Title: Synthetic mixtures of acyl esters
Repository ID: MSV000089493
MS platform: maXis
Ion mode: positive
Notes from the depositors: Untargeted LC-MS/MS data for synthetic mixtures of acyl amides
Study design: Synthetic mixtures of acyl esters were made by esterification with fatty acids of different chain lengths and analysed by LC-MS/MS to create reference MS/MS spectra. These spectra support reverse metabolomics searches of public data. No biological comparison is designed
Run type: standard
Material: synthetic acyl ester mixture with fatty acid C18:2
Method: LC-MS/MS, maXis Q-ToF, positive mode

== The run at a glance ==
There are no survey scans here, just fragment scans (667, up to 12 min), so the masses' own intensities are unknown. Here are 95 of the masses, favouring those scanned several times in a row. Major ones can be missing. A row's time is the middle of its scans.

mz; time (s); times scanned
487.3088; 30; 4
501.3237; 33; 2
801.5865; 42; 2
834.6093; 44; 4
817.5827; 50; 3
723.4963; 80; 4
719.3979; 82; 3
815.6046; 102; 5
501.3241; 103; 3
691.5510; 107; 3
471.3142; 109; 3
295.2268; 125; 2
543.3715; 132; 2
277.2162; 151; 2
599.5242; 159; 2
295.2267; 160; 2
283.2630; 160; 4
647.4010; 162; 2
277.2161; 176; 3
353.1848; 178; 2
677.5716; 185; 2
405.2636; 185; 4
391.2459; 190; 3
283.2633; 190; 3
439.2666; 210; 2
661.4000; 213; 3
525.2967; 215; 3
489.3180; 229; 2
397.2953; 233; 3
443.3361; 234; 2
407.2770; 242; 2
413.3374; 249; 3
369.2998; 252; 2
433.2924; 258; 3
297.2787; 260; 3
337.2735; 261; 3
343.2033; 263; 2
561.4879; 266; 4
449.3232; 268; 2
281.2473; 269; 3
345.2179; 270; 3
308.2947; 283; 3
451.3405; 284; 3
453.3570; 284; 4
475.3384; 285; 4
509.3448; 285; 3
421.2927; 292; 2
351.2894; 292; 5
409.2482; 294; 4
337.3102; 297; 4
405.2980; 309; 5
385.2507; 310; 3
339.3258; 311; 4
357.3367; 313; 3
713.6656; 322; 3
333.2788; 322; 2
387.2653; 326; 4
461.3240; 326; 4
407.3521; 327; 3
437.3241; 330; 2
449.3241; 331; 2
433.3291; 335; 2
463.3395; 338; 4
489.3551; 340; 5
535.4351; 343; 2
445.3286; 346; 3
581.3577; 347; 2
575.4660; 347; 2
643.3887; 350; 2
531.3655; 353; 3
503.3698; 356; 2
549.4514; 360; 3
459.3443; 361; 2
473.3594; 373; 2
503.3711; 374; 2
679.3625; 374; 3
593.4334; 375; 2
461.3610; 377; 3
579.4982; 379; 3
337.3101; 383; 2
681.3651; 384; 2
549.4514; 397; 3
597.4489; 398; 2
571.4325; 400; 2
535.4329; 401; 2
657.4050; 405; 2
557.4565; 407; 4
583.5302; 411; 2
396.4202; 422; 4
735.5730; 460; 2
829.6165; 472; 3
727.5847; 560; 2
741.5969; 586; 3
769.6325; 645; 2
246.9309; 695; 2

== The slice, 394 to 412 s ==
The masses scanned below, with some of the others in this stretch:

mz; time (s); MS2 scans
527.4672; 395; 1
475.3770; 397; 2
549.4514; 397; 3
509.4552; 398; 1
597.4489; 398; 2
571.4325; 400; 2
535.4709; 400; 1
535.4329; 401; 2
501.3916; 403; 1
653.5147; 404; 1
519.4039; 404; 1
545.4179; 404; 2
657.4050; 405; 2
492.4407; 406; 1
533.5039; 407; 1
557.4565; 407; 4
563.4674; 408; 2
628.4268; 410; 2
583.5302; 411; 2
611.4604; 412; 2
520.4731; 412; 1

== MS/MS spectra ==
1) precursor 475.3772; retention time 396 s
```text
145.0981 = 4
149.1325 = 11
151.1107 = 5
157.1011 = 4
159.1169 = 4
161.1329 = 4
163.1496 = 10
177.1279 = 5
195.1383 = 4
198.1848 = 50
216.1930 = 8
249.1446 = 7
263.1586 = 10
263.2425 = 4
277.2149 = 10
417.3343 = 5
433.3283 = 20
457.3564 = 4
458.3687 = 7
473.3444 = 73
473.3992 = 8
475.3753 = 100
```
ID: Tentative composition C28H52NaO4+. Another ion of the same compound would help confirm this.

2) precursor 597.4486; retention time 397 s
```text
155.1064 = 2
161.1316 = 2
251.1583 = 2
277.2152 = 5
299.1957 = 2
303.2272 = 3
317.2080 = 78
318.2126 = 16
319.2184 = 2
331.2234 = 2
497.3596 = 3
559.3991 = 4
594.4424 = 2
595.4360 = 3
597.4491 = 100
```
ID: Tentative composition C36H62NaO5+.
Peak formulas, by exact mass:
317.2080 C18H30NaO3+
497.3596 C30H50NaO4+
597.4491 C36H62NaO5+ precursor

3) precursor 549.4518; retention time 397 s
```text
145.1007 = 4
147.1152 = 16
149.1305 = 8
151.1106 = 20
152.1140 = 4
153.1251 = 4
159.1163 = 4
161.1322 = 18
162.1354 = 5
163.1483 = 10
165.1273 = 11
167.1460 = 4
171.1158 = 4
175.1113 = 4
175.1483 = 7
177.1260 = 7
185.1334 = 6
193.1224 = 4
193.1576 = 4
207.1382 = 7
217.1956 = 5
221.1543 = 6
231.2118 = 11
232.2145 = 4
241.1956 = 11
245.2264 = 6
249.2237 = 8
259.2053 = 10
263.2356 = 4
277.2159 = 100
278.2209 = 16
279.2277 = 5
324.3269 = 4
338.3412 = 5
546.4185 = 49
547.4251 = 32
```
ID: Tentative composition C32H62NaO5+. Another ion of the same compound would help confirm this.
Peak formulas, by exact mass:
193.1224 C12H17O2+
207.1382 C13H19O2+
217.1956 C16H25+
241.1956 C18H25+
245.2264 C18H29+
259.2053 C18H27O+
279.2277 C16H32NaO2+

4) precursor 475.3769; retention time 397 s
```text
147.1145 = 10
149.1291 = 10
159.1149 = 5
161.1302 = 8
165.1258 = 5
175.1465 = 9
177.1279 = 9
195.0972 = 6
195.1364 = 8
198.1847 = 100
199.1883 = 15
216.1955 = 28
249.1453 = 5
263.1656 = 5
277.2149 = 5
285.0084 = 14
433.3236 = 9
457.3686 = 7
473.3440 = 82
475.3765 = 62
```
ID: The ion is C28H52NaO4+. Another ion of the same compound would help confirm this. Some main peaks are unassigned, so the spectrum may be mixed.

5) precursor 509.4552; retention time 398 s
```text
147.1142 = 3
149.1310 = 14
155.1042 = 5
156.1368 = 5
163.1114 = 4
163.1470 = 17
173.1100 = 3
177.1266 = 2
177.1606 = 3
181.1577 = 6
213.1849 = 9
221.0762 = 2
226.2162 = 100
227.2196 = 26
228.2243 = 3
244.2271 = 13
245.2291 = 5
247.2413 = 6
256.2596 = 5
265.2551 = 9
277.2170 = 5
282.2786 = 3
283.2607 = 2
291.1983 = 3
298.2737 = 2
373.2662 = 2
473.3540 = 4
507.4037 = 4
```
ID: Tentative composition C32H61O4+. Some main peaks are unassigned, so the spectrum may be mixed.

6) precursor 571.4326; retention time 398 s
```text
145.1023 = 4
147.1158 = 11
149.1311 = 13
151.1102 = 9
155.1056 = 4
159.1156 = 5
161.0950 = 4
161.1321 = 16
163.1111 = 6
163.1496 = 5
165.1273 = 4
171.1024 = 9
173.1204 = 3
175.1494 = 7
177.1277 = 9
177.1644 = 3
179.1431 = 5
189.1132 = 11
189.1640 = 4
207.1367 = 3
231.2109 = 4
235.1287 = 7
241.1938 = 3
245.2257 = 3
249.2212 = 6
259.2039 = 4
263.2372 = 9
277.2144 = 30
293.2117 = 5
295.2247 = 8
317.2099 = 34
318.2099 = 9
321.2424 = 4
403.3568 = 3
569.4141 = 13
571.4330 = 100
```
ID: No confident match or formula.

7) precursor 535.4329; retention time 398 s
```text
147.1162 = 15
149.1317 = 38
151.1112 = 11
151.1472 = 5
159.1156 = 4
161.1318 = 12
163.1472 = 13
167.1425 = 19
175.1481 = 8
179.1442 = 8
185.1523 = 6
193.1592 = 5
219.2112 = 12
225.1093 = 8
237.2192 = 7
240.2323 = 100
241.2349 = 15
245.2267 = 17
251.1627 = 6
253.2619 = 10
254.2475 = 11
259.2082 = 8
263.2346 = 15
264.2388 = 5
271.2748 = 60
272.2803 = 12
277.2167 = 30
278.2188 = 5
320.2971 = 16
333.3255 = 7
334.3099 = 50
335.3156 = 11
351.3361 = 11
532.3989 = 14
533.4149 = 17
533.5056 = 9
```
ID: No confident match or formula.

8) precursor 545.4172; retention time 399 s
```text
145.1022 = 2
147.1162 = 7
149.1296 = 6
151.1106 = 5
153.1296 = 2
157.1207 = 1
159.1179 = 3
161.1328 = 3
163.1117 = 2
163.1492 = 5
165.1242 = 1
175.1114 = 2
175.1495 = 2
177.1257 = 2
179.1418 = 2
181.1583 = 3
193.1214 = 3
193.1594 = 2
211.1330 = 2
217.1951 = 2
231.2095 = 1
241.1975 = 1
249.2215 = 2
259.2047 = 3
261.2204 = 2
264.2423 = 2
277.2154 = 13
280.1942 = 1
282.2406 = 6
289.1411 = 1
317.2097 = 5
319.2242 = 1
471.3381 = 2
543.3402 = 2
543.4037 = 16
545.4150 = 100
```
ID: Unassigned.

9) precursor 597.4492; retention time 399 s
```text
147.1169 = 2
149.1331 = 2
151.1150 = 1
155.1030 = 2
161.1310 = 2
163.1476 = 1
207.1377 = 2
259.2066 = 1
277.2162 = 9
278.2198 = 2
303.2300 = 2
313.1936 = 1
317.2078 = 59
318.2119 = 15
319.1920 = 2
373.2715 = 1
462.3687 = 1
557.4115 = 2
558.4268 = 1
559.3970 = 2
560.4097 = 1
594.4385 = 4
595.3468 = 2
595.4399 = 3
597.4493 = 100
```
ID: Tentative composition C36H62NaO5+.
Peak formulas, by exact mass:
317.2078 C18H30NaO3+
597.4493 C36H62NaO5+ precursor

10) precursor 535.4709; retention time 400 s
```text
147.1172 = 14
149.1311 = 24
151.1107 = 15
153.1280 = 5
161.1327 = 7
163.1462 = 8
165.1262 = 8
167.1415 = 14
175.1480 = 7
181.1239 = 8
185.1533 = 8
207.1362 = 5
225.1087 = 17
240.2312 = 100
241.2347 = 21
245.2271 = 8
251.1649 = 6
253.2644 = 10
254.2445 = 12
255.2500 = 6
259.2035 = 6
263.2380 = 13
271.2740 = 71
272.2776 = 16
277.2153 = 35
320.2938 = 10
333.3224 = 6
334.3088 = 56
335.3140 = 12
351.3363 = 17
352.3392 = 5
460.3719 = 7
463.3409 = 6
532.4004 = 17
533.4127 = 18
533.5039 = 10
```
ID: The ion is C34H63O4+. A better scan would help confirm this. Some main peaks are unassigned, so the spectrum may be mixed.

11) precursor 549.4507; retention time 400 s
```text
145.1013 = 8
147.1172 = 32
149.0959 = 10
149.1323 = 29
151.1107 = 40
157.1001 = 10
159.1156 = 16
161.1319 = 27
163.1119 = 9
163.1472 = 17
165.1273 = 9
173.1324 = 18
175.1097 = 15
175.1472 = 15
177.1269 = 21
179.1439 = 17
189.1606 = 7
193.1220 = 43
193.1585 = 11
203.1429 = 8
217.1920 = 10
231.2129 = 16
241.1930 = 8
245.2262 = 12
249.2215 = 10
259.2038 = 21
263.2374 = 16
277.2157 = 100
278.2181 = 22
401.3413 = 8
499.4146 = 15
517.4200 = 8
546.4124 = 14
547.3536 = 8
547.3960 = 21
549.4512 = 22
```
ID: Tentative composition C34H61O5+. A better scan would help confirm this.
Peak formulas, by exact mass:
149.0959 C10H13O+
157.1001 C12H13+
173.1324 C13H17+
177.1269 C12H17O+
193.1220 C12H17O2+
193.1585 C13H21O+
203.1429 C14H19O+
245.2262 C18H29+
249.2215 C17H29O+
263.2374 C18H31O+
401.3413 C27H45O2+
499.4146 C33H55O3+
549.4512 C34H61O5+ precursor

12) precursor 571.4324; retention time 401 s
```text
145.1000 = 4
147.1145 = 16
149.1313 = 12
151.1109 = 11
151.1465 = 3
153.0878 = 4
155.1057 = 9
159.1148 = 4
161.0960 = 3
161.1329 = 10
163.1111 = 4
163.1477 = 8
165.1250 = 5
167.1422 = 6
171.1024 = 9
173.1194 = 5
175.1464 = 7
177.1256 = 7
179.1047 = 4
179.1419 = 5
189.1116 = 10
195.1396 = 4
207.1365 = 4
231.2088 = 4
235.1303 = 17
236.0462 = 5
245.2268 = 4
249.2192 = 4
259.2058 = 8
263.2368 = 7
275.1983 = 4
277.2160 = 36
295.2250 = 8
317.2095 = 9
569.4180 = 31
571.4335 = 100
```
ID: No confident match or formula.

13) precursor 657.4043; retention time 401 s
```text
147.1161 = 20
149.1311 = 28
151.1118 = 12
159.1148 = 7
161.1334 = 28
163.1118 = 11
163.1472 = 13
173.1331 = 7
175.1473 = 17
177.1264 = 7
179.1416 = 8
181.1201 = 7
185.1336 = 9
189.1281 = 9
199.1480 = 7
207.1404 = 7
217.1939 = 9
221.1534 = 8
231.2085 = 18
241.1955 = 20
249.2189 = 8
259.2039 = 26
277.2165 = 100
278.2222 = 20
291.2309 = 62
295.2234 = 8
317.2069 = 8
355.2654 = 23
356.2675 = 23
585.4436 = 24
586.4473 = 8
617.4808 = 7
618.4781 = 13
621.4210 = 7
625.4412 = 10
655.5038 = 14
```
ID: No annotation.

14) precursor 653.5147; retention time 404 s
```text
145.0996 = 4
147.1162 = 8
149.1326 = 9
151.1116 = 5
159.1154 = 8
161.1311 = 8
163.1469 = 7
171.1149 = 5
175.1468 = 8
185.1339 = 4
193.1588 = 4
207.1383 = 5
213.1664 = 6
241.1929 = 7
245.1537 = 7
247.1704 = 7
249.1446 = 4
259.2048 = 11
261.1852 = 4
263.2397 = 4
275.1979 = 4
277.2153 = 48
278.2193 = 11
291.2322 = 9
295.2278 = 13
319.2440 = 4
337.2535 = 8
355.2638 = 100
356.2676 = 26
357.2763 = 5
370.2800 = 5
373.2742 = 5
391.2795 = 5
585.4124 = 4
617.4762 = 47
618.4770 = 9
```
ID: Tentative composition C42H69O5+.
Peak formulas, by exact mass:
193.1588 C13H21O+
207.1383 C13H19O2+
245.1537 C16H21O2+
259.2048 C18H27O+
291.2322 C19H31O2+
337.2535 C24H33O+
355.2638 C24H35O2+
373.2742 C24H37O3+

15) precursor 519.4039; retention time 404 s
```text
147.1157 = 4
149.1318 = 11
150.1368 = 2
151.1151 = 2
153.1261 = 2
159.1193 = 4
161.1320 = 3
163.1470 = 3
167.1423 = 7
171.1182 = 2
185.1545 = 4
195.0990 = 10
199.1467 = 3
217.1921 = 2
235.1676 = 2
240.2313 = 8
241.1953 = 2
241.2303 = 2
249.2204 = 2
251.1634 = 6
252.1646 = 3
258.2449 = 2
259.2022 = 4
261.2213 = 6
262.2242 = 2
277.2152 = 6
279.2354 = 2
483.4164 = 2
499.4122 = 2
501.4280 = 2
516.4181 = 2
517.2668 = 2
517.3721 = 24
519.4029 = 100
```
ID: Tentative composition C32H55O5+.

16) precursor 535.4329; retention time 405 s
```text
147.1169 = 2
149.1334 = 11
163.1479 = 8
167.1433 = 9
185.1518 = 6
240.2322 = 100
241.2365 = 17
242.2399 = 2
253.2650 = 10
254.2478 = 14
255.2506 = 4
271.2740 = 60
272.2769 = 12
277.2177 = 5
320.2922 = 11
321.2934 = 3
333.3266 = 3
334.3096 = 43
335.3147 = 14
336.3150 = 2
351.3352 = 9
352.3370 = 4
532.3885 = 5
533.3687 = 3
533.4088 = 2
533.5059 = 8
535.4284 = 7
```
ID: By mass alone: 167.1433 C11H19O+.

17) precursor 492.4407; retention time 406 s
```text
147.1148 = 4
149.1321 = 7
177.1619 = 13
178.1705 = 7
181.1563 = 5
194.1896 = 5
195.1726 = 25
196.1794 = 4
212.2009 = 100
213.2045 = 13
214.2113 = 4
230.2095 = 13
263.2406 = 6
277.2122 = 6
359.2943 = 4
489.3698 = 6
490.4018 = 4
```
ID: Tentatively the lipid Cer 31:3;O2 (C31H57NO3, [M+H]+).
Peak formulas, by exact mass:
194.1896 C13H24N+
212.2009 C13H26NO+

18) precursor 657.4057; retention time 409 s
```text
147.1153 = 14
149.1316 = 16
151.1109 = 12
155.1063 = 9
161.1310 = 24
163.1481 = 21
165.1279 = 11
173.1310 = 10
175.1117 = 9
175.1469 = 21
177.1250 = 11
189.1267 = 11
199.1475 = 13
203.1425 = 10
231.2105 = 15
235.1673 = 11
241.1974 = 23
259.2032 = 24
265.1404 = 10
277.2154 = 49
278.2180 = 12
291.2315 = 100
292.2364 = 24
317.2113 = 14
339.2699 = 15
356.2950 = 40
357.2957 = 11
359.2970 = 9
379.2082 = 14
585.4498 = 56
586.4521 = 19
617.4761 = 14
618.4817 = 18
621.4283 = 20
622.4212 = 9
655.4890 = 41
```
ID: Mass differences fit HCl to 621.4283. By mass alone: 155.1063 C9H15O2+.

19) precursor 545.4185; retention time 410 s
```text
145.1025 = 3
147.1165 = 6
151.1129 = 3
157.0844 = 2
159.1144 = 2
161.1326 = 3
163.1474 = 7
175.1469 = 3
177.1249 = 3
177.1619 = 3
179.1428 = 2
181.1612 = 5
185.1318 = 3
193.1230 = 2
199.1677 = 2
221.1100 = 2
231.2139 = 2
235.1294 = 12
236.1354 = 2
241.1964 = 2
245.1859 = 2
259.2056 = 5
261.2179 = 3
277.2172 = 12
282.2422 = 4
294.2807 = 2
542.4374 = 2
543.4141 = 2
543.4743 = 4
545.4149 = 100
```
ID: Not annotated.

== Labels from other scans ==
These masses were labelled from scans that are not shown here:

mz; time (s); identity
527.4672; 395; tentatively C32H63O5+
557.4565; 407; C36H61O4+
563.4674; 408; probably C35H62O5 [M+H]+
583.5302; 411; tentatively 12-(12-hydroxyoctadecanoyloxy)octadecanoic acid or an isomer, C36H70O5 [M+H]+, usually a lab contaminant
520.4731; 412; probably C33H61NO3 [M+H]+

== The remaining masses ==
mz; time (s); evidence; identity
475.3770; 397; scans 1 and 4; tentatively C28H52NaO4+
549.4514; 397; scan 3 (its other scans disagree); tentatively C32H62NaO5+
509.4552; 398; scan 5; tentatively C32H61O4+ (the spectrum may be mixed)
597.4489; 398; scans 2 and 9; tentatively C36H62NaO5+
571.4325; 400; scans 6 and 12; unassigned
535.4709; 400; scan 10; probably C34H63O4+ (the spectrum may be mixed)
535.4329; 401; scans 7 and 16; unassigned
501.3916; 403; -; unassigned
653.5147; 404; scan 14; tentatively C42H69O5+
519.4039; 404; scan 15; tentatively C32H55O5+
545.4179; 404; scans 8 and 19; unassigned
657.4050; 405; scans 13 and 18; unassigned
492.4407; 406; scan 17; tentatively Cer 31:3;O2, C31H57NO3 [M+H]+
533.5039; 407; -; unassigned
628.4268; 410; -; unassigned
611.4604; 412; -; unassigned